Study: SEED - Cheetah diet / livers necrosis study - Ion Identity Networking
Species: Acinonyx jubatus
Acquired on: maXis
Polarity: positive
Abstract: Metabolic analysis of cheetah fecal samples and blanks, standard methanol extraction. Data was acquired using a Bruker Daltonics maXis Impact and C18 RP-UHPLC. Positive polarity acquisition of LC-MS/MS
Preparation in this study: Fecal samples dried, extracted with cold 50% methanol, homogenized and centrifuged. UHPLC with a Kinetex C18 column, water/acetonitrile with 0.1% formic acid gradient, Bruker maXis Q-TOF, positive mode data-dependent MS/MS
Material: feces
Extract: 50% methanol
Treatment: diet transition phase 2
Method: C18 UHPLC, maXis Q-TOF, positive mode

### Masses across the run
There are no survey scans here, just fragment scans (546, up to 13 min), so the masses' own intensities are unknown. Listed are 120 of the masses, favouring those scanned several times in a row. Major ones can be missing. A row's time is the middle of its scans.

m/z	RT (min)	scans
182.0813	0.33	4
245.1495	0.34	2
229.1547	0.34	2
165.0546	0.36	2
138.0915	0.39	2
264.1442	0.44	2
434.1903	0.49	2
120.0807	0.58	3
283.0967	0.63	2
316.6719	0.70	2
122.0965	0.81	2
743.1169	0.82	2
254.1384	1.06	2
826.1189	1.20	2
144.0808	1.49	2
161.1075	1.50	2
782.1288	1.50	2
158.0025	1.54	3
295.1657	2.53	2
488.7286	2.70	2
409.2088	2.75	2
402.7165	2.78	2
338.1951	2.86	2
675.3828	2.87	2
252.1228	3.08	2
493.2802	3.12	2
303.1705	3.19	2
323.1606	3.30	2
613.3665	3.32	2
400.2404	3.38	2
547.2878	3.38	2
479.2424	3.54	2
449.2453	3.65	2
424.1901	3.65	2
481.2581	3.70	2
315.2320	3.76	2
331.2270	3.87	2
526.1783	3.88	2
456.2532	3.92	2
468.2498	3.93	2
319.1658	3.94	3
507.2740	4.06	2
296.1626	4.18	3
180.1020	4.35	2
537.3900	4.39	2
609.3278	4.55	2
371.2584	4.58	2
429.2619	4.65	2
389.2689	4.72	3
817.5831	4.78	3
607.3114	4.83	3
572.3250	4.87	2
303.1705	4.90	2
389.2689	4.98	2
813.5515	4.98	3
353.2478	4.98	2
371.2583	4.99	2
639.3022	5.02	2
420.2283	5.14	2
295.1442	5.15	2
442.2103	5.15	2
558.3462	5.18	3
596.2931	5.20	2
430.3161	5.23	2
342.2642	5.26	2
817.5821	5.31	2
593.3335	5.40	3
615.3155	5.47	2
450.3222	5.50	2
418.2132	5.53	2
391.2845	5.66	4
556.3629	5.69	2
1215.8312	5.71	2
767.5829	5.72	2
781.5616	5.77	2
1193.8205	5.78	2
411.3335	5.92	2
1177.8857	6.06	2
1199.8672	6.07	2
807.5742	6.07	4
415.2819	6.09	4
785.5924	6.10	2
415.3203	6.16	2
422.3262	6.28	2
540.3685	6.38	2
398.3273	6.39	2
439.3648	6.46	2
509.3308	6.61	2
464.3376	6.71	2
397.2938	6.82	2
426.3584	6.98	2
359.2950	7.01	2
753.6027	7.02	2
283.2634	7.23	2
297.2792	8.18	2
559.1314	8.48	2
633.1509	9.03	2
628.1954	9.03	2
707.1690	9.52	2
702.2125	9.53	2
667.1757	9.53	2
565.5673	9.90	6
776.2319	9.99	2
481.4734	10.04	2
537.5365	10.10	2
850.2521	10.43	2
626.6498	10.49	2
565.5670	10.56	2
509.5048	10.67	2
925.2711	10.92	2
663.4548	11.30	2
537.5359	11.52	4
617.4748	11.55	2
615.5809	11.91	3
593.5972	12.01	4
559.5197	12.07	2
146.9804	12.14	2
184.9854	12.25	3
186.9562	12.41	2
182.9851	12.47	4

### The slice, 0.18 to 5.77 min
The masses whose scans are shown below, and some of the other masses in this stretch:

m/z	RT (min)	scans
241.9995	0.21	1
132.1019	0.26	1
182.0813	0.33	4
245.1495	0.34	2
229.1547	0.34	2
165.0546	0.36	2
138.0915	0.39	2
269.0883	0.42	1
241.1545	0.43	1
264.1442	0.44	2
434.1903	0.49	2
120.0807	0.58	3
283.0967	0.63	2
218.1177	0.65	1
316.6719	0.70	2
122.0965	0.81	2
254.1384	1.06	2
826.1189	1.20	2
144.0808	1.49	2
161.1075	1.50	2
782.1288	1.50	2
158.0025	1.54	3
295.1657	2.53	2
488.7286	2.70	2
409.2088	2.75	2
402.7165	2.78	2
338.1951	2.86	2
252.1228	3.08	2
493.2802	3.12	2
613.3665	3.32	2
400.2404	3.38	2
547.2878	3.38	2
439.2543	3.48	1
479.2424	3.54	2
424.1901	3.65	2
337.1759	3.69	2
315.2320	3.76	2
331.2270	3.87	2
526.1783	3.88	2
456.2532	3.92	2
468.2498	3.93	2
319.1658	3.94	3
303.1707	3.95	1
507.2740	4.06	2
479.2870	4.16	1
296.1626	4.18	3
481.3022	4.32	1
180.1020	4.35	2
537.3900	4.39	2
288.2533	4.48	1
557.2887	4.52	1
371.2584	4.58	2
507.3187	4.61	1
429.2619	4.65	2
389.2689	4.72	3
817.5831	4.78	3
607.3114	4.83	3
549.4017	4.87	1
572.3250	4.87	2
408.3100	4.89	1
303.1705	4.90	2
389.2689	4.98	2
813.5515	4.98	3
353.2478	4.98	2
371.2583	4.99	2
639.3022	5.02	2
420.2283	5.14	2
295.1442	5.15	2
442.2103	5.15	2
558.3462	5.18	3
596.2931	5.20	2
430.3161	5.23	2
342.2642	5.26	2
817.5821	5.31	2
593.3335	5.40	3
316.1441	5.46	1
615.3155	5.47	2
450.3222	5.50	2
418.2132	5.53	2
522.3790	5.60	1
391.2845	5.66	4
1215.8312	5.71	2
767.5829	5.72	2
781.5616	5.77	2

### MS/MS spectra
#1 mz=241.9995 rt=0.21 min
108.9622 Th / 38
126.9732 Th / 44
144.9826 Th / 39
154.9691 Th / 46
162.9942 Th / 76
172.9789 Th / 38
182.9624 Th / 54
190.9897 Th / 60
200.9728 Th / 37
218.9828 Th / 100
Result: Reads as inorganic or metal-containing ion.

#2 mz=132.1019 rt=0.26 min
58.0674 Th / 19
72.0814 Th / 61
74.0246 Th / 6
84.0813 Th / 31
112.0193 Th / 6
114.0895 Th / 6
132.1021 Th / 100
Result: Ion formula C6H14NO2+; adduct and structure open.
Peak assignments:
m/z 72.0814 C4H10N+ loss of C2H4O2
m/z 74.0246 C2H4NO2+ loss of C4H10
m/z 84.0813 C5H10N+ loss of CH4O2
m/z 132.1021 precursor

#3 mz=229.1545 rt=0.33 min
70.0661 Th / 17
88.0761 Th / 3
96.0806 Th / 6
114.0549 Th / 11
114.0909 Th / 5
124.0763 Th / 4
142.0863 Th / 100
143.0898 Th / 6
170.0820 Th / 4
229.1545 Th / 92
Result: Tentatively Tmap, CC(C(=O)N1CCCC1C(=O)[O-])[N+](C)(C)C (C11H21N2O3, [M]+).
Peak assignments:
m/z 70.0661 C4H8N+ loss of C7H13NO3
m/z 96.0806 C6H10N+ loss of C5H11NO3
m/z 114.0549 C5H8NO2+ loss of C6H13NO
m/z 114.0909 C6H12NO+ loss of C5H9NO2
m/z 124.0763 C7H10NO+ loss of C4H11NO2
m/z 142.0863 C7H12NO2+ loss of C4H9NO
m/z 229.1545 precursor
Ranked candidates:
Tmap, CC(C(=O)N1CCCC1C(=O)[O-])[N+](C)(C)C as [M]+ (68%)
C[N+](C)(C)CCC(=O)N1CCCC1C(=O)O as [M]+ (in silico) (3%)
not listed (29%)

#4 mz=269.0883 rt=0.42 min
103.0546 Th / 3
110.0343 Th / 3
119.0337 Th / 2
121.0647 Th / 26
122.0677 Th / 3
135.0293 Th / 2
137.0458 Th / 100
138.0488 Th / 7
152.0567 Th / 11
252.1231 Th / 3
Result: Tentatively Inosine, O=c1nc[nH]c2c1ncn2C1OC(CO)C(O)C1O (C10H12N4O5, [M+H]+).
Peak assignments:
m/z 121.0647 C8H9O+ loss of C2H4N4O4
m/z 137.0458 C5H5N4O+ loss of C5H8O4
Ranked candidates for C10H12N4O5 [M+H]+:
Inosine, O=c1nc[nH]c2c1ncn2C1OC(CO)C(O)C1O (58%)
Allopurinol riboside, OCC1OC(n2ncc3c(O)ncnc32)C(O)C1O (15%)
not listed (27%)

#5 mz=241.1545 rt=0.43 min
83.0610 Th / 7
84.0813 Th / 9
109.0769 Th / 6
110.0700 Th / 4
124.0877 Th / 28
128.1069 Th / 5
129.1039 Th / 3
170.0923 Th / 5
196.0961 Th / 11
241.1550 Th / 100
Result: Ion formula C12H21N2O3+; adduct and structure open. This scan alone may not settle the call.
Peak assignments:
m/z 83.0610 C4H7N2+ loss of C8H14O3
m/z 84.0813 C5H10N+ loss of C7H11NO3
m/z 109.0769 C6H9N2+ loss of C6H12O3
m/z 128.1069 C7H14NO+ loss of C5H7NO2
m/z 196.0961 C10H14NO3+ loss of C2H7N
m/z 241.1550 precursor

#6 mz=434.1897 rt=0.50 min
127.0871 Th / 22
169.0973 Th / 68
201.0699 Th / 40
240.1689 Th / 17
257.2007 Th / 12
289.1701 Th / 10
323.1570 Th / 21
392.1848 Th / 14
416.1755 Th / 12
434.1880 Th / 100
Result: Best ion formula, uncertain: C17H32N5O4S2+.
Peak assignments:
m/z 127.0871 C6H11N2O+
m/z 169.0973 C8H13N2O2+
m/z 289.1701 C12H25N4O2S+ loss of C5H7NO2S
m/z 323.1570 C12H27N4O2S2+ loss of C5H5NO2
m/z 434.1880 precursor

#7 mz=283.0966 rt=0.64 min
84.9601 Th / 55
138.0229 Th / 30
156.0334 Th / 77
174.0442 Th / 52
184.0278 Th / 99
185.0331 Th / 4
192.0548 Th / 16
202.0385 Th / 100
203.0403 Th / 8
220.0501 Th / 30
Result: Likely calcium adduct ion: CaC11H19N2O4+.

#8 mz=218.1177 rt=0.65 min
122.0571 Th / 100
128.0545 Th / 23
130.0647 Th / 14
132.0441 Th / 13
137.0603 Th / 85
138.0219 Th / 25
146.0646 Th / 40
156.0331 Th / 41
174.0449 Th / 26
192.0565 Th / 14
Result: Small ions: 137.0603 C8H9O2+, 130.0647 C9H8N+.

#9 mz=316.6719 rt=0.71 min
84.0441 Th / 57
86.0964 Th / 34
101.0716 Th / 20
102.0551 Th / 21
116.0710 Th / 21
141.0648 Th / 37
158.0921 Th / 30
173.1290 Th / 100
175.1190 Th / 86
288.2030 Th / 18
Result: Small ions: 116.0710 C5H10NO2+, 102.0551 C4H8NO2+, 101.0716 C4H9N2O+, 86.0964 C5H12N+, 84.0441 C4H6NO+. Often a marker: 86.0964 (leucine or isoleucine immonium), 84.0441 (glutamate or glutamine fragment); isomers are possible.

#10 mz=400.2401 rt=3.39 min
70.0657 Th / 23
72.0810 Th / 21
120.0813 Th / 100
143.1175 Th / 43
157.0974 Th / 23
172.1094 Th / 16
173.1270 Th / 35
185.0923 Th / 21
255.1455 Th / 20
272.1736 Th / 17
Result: Small ions: 157.0974 C7H13N2O2+, 120.0813 C8H10N+, 72.0810 C4H10N+, 70.0657 C4H8N+. Often a marker: 120.0813 (phenylalanine immonium), 70.0657 (proline immonium); isomers are possible.

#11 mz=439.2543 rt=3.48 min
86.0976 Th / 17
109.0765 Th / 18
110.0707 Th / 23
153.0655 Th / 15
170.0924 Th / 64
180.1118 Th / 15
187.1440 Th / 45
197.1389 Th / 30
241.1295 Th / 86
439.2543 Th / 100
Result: Likely formula C21H34N4O6 ([M+H]+, ion C21H35N4O6+).
Peak assignments:
m/z 109.0765 C6H9N2+
m/z 110.0707 C5H8N3+
m/z 153.0655 C7H9N2O2+
m/z 170.0924 C7H12N3O2+
m/z 187.1440 C9H19N2O2+
m/z 197.1389 C9H17N4O+
m/z 241.1295 C10H17N4O3+ loss of C11H18O3
m/z 439.2543 precursor

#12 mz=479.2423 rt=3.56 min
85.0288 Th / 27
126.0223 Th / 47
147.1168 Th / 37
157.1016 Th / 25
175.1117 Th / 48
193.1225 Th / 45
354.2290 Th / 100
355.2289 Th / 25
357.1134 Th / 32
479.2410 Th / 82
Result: Small ions: 157.1016 C12H13+, 147.1168 C11H15+, 85.0288 C4H5O2+.

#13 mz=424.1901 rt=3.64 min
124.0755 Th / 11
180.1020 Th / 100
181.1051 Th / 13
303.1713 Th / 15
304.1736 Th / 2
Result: Formula candidates: C20H30N3O5S+, score 0.37. Small ions: 124.0755 C7H10NO+.

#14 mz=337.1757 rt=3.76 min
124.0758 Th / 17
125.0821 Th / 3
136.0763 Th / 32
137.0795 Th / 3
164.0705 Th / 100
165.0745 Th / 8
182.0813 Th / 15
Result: Best ion formula, uncertain: C17H25N2O5+.
Peak assignments:
m/z 124.0758 C7H10NO+
m/z 136.0763 C8H10NO+
m/z 164.0705 C9H10NO2+ loss of C8H15NO3
m/z 182.0813 C9H12NO3+ loss of C8H13NO2

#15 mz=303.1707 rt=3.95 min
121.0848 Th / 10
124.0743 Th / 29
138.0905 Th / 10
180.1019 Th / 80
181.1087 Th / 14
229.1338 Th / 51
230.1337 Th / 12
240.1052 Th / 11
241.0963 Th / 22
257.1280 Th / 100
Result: Best ion formula, uncertain: C17H23N2O3+.
Peak assignments:
m/z 138.0905 C8H12NO+ loss of C9H11NO2
m/z 180.1019 C10H14NO2+ loss of C7H9NO
m/z 229.1338 C14H17N2O+ loss of C3H6O2
m/z 241.0963 C14H13N2O2+
m/z 257.1280 C15H17N2O2+ loss of C2H6O

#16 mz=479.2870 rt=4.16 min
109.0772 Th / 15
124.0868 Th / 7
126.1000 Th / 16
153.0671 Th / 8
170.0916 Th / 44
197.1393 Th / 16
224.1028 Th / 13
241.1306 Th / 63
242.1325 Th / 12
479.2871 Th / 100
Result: Best ion formula, uncertain: C24H39N4O6+.
Peak assignments:
m/z 124.0868 C6H10N3+
m/z 170.0916 C7H12N3O2+
m/z 197.1393 C9H17N4O+
m/z 224.1028 C10H14N3O3+
m/z 479.2871 precursor

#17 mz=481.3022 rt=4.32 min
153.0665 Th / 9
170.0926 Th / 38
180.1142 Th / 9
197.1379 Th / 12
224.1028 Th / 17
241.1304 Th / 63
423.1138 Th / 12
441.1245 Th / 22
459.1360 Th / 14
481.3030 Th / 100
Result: Likely formula C24H40N4O6 ([M+H]+, ion C24H41N4O6+).
Peak assignments:
m/z 153.0665 C7H9N2O2+
m/z 170.0926 C7H12N3O2+
m/z 180.1142 C11H16O2+•
m/z 224.1028 C10H14N3O3+
m/z 241.1304 C10H17N4O3+
m/z 481.3030 precursor
Ranked candidates for C24H40N4O6 [M+H]+:
Cn1cncc1CC(NC(=O)CCNC(=O)CCCCCCCCCCCCC(=O)O)C(=O)O (in silico) (23%)
not listed (77%)

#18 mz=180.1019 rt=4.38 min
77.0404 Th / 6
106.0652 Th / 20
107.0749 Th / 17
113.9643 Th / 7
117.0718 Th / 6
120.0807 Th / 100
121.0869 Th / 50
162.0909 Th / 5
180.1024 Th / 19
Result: Best ion formula, uncertain: C10H14NO2+. This spectrum alone may not be enough to confirm it.
Peak assignments:
m/z 106.0652 C7H8N+ loss of C3H6O2
m/z 120.0807 C8H10N+ loss of C2H4O2
m/z 162.0909 C10H12NO+ loss of H2O
m/z 180.1024 precursor

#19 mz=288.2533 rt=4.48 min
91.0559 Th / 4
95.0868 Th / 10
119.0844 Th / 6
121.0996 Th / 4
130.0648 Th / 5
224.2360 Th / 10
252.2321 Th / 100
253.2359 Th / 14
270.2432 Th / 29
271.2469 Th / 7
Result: Likely formula C16H33NO3 ([M+H]+, ion C16H34NO3+). This scan alone may not settle the call.
Peak assignments:
m/z 252.2321 C16H30NO+ loss of 2 H2O
m/z 270.2432 C16H32NO2+ loss of H2O

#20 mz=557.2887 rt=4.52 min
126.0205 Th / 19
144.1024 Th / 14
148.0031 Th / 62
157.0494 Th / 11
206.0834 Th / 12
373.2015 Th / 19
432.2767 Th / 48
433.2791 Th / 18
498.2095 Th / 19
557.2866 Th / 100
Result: Small ions: 144.1024 C7H14NO2+.

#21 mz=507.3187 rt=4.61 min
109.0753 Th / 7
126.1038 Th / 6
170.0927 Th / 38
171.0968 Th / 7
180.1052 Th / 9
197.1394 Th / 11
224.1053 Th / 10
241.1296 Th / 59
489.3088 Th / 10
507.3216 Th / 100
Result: Precursor loses H2O to 489.3088. Small ions: 170.0927 C7H12N3O2+.

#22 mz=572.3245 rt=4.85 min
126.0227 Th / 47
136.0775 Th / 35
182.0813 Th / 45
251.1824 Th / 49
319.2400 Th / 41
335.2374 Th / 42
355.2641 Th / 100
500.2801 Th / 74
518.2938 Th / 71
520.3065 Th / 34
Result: Ion formula C29H50NO8S+; adduct and structure open. Likely class: Steroids and steroid derivatives. This scan alone may not settle the call.
Peak assignments:
m/z 126.0227 C2H8NO3S+
m/z 182.0813 C9H12NO3+
m/z 251.1824 C16H27S+
m/z 355.2641 C24H35O2+
m/z 500.2801 C26H44O7S+•
m/z 518.2938 C29H44NO5S+ loss of 3 H2O

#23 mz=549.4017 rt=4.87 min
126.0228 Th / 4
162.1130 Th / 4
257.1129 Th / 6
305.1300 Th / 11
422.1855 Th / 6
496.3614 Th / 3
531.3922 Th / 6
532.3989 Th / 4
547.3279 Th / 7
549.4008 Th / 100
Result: Ion formula C30H53N4O5+; adduct and structure open. This scan alone may not settle the call.

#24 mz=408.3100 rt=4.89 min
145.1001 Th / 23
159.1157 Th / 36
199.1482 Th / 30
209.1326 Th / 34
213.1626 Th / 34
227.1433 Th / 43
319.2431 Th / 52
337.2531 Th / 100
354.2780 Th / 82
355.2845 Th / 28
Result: Likely formula C24H41NO4 ([M+H]+, ion C24H42NO4+).
Peak assignments:
m/z 199.1482 C15H19+
m/z 209.1326 C16H17+
m/z 319.2431 C24H31+
m/z 337.2531 C24H33O+
m/z 354.2780 C24H36NO+ loss of 3 H2O
m/z 355.2845 C21H39O4+ loss of C3H3N
Ranked candidates for C24H41NO4 [M+H]+:
CC(CCC(N)=O)C1CCC2C3C(O)CC4CC(O)CCC4(C)C3CC(O)C12C (45%)
CC(CCC(=O)O)C1CCC2C3C(O)CC4CC(N)CCC4(C)C3CC(O)C12C (5%)
not listed (50%)

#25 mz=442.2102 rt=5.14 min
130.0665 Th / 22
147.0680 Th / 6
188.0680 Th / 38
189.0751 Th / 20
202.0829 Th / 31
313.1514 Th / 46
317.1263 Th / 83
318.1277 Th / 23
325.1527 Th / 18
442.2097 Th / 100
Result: Likely formula C25H29N3O3 ([M+Na]+, ion C25H29N3NaO3+).
Peak assignments:
m/z 188.0680 C9H11NNaO2+
m/z 189.0751 C9H12NNaO2+•
m/z 313.1514 C16H22N2NaO3+ loss of C9H7N
m/z 317.1263 C18H18N2NaO2+ loss of C7H11NO
m/z 325.1527 C17H22N2NaO3+ loss of C8H7N
m/z 442.2097 precursor

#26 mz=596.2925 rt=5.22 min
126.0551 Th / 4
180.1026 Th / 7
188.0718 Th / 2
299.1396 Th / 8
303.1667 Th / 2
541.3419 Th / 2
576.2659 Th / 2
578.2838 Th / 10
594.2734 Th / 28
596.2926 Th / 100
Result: Precursor loses H2O to 578.2838. Small ions: 126.0551 C6H8NO2+.

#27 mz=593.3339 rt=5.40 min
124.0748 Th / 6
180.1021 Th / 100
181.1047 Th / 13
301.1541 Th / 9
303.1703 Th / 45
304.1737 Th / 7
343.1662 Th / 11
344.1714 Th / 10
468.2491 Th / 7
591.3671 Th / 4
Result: Tentatively Urobilinogen, CCC1=C(C)C(Cc2[nH]c(Cc3[nH]c(CC4NC(=O)C(C)=C4CC)c(C)c3CCC(=O)O)c(CCC(=O)O)c2C)NC1=O (C33H44N4O6, [M+H]+).
Peak assignments:
m/z 124.0748 C7H10NO+
m/z 180.1021 C10H14NO2+
m/z 301.1541 C17H21N2O3+
m/z 303.1703 C17H23N2O3+
m/z 343.1662 C19H23N2O4+
m/z 468.2491 C26H34N3O5+ loss of C7H11NO
Ranked candidates for C33H44N4O6 [M+H]+:
Urobilinogen, CCC1=C(C)C(Cc2[nH]c(Cc3[nH]c(CC4NC(=O)C(C)=C4CC)c(C)c3CCC(=O)O)c(CCC(=O)O)c2C)NC1=O (64%)
CCC1=C(C)C(Cc2[nH]c(Cc3[nH]c(CC4NC(=O)C(CC)=C4C)c(C)c3CCC(=O)O)c(CCC(=O)O)c2C)NC1=O (6%)
not listed (30%)

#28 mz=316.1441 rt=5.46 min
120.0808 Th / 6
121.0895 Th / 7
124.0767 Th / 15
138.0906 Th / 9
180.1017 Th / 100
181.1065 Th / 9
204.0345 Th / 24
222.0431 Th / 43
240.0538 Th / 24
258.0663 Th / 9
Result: Likely calcium adduct ion: CaC13H26NO5+.

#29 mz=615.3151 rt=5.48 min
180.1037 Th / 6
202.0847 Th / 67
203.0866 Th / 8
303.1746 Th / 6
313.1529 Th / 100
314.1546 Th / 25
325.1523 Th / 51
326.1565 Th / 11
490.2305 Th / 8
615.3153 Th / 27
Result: Appears at about the same time as scan 27, and together they fit one molecule, C33H44N4O6, as [M+H]+ there and [M+Na]+ here. Likely Urobilinogen, CCC1=C(C)C(Cc2[nH]c(Cc3[nH]c(CC4NC(=O)C(C)=C4CC)c(C)c3CCC(=O)O)c(CCC(=O)O)c2C)NC1=O (C33H44N4O6, [M+Na]+).
Peak assignments:
m/z 202.0847 C10H13NNaO2+
m/z 303.1746 C22H23O+
m/z 313.1529 C16H22N2NaO3+
m/z 325.1523 C17H22N2NaO3+
m/z 490.2305 C26H33N3NaO5+ loss of C7H11NO
m/z 615.3153 precursor
Ranked candidates for C33H44N4O6 [M+Na]+:
Urobilinogen, CCC1=C(C)C(Cc2[nH]c(Cc3[nH]c(CC4NC(=O)C(C)=C4CC)c(C)c3CCC(=O)O)c(CCC(=O)O)c2C)NC1=O (71%)
CCC1=C(C)C(Cc2[nH]c(Cc3[nH]c(CC4NC(=O)C(CC)=C4C)c(C)c3CCC(=O)O)c(CCC(=O)O)c2C)NC1=O (8%)
not listed (21%)

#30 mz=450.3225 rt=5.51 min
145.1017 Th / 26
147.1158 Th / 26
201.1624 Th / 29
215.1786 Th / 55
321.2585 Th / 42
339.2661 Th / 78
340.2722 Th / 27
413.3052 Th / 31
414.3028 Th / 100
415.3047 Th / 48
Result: Ion formula C26H44NO5+; adduct and structure open. This scan alone may not settle the call.

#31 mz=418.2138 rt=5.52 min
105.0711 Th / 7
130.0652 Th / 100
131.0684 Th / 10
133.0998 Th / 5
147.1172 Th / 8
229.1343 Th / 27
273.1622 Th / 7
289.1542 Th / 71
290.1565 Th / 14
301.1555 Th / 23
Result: Likely formula C25H27N3O3 ([M+H]+, ion C25H28N3O3+).
Peak assignments:
m/z 130.0652 C9H8N+
m/z 147.1172 C11H15+
m/z 229.1343 C14H17N2O+ loss of C11H11NO2
m/z 289.1542 C16H21N2O3+ loss of C9H7N
m/z 301.1555 C17H21N2O3+ loss of C8H7N

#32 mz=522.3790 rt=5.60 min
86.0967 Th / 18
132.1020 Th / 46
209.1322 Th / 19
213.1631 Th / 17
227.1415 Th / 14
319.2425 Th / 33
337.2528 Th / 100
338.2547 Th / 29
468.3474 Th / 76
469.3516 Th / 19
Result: Ion formula C30H52NO6+; adduct and structure open.

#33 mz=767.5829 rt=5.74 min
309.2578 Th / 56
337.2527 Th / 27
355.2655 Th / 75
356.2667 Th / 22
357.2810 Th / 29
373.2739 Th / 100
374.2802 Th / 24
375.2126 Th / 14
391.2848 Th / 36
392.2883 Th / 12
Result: [M+H]+ of C48H78O7; a weak lead is CC(CCC(=O)OC1CCC2(C)C(C1)CC(O)C1C2CCC2(C)C(C(C)CCC(=O)O)CCC12)C1CCC2C3C(O)CC4CC(O)CCC4(C)C3CCC12C or something close to it.
Peak assignments:
m/z 309.2578 C23H33+
m/z 337.2527 C24H33O+
m/z 373.2739 C24H37O3+
m/z 391.2848 C24H39O4+
Ranked candidates for C48H78O7 [M+H]+:
CC(CCC(=O)OC1CCC2(C)C(CCC3C2CC(O)C2(C)C(C(C)CCC(=O)O)CCC32)C1)C1CCC2C3CCC4CC(O)CCC4(C)C3CC(O)C12C (10%)
CC(CCC(=O)OC1CCC2(C)C(C1)CC(O)C1C2CCC2(C)C(C(C)CCC(=O)O)CCC12)C1CCC2C3C(O)CC4CC(O)CCC4(C)C3CCC12C (10%)
CC(CCC(=O)O)C1CCC2C3C(O)CC4CC(OC(=O)CCC(C)C5CCC6C7CCC8CC(O)CCC8(C)C7CC(O)C56C)CCC4(C)C3CCC12C (4%)
CC(CCC(=O)OC1CCC2(C)C(CCC3C2CC(O)C2(C)C(C(C)CCC(=O)O)CCC32)C1)C1CCC2C3C(O)CC4CC(O)CCC4(C)C3CCC12C (3%)
not listed (73%)

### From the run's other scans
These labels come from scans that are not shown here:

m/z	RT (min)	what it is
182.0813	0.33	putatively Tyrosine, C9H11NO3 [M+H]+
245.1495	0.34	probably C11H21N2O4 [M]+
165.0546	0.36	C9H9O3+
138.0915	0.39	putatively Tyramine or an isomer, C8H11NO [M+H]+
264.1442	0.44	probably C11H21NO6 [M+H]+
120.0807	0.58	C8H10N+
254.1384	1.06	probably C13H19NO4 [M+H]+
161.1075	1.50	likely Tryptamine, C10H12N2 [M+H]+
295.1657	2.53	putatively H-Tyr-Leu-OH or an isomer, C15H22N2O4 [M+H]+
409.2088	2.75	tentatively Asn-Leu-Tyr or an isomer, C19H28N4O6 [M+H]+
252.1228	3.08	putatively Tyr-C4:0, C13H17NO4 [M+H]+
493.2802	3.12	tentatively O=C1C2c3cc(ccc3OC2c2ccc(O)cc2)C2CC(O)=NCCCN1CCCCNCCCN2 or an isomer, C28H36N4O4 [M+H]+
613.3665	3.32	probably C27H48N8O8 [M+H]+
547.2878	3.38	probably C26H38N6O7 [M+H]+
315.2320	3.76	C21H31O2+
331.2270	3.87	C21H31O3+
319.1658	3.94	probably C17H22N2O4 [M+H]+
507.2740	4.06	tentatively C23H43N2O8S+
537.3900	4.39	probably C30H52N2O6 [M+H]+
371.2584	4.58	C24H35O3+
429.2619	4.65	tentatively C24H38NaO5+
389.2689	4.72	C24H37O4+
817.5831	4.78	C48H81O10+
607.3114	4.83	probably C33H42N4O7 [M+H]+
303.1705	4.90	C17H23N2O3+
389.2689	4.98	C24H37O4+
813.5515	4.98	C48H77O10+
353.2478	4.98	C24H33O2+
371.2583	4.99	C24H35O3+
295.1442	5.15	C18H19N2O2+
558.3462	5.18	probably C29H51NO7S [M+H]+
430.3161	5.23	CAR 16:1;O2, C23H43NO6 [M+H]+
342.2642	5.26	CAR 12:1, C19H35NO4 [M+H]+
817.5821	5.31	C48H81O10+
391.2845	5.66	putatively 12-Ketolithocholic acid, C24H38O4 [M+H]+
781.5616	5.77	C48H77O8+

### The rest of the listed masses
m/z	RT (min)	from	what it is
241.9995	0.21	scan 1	probably an inorganic or metal-containing ion
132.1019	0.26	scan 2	C6H14NO2+
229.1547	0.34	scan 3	tentatively Tmap, C11H21N2O3 [M]+
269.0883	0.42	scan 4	tentatively Inosine, C10H12N4O5 [M+H]+
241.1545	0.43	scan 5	probably C12H21N2O3+
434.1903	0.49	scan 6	tentatively C17H32N5O4S2+
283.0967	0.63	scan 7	probably a calcium adduct ion
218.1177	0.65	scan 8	unknown
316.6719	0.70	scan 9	unknown
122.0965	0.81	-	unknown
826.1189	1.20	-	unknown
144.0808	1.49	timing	probably [M+H-NH3]+ of the molecule that gives 161.1075 (likely Tryptamine)
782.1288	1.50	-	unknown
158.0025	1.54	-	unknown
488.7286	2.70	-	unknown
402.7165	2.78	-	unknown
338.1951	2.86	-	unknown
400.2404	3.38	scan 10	unknown
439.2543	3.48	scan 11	probably C21H34N4O6 [M+H]+
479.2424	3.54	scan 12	unknown
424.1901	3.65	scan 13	unknown
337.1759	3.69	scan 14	tentatively C17H25N2O5+
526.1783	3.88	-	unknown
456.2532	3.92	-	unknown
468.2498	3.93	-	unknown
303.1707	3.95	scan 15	tentatively C17H23N2O3+
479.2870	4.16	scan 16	tentatively C24H39N4O6+
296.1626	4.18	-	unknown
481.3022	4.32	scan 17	probably C24H40N4O6 [M+H]+
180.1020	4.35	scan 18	tentatively C10H14NO2+
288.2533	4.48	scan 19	probably C16H33NO3 [M+H]+
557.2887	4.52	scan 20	unknown
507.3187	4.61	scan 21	unknown
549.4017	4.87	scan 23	probably C30H53N4O5+
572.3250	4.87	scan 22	probably C29H50NO8S+
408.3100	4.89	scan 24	probably C24H41NO4 [M+H]+
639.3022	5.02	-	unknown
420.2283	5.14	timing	probably [M+H]+ of the molecule that gives 442.2103 (C25H29N3O3)
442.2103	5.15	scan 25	probably C25H29N3O3 [M+Na]+
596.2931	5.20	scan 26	unknown
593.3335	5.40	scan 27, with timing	probably [M+H]+ of the molecule that gives 615.3155 (likely Urobilinogen)
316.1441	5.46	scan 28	probably a calcium adduct ion
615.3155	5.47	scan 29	likely Urobilinogen, C33H44N4O6 [M+Na]+
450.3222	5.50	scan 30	probably C26H44NO5+
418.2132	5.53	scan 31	probably C25H27N3O3 [M+H]+
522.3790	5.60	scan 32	probably C30H52NO6+
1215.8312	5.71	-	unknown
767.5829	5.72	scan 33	tentatively CC(CCC(=O)OC1CCC2(C)C(C1)CC(O)C1C2CCC2(C)C(C(C)CCC(=O)O)CCC12)C1CCC2C3C(O)CC4CC(O)CCC4(C)C3CCC12C or an isomer, C48H78O7 [M+H]+

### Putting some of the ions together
- At 1.50 min, 2 masses probably come from one molecule, likely Tryptamine (C10H12N2): 161.1075 [M+H]+ and 144.0808 [M+H-NH3]+.
- At 5.15 min, 2 masses probably come from one molecule, C25H29N3O3: 442.2103 [M+Na]+ and 420.2283 [M+H]+.
- At 5.47 min, 2 masses probably come from one molecule, likely Urobilinogen (C33H44N4O6): 615.3155 [M+Na]+ and 593.3335 [M+H]+.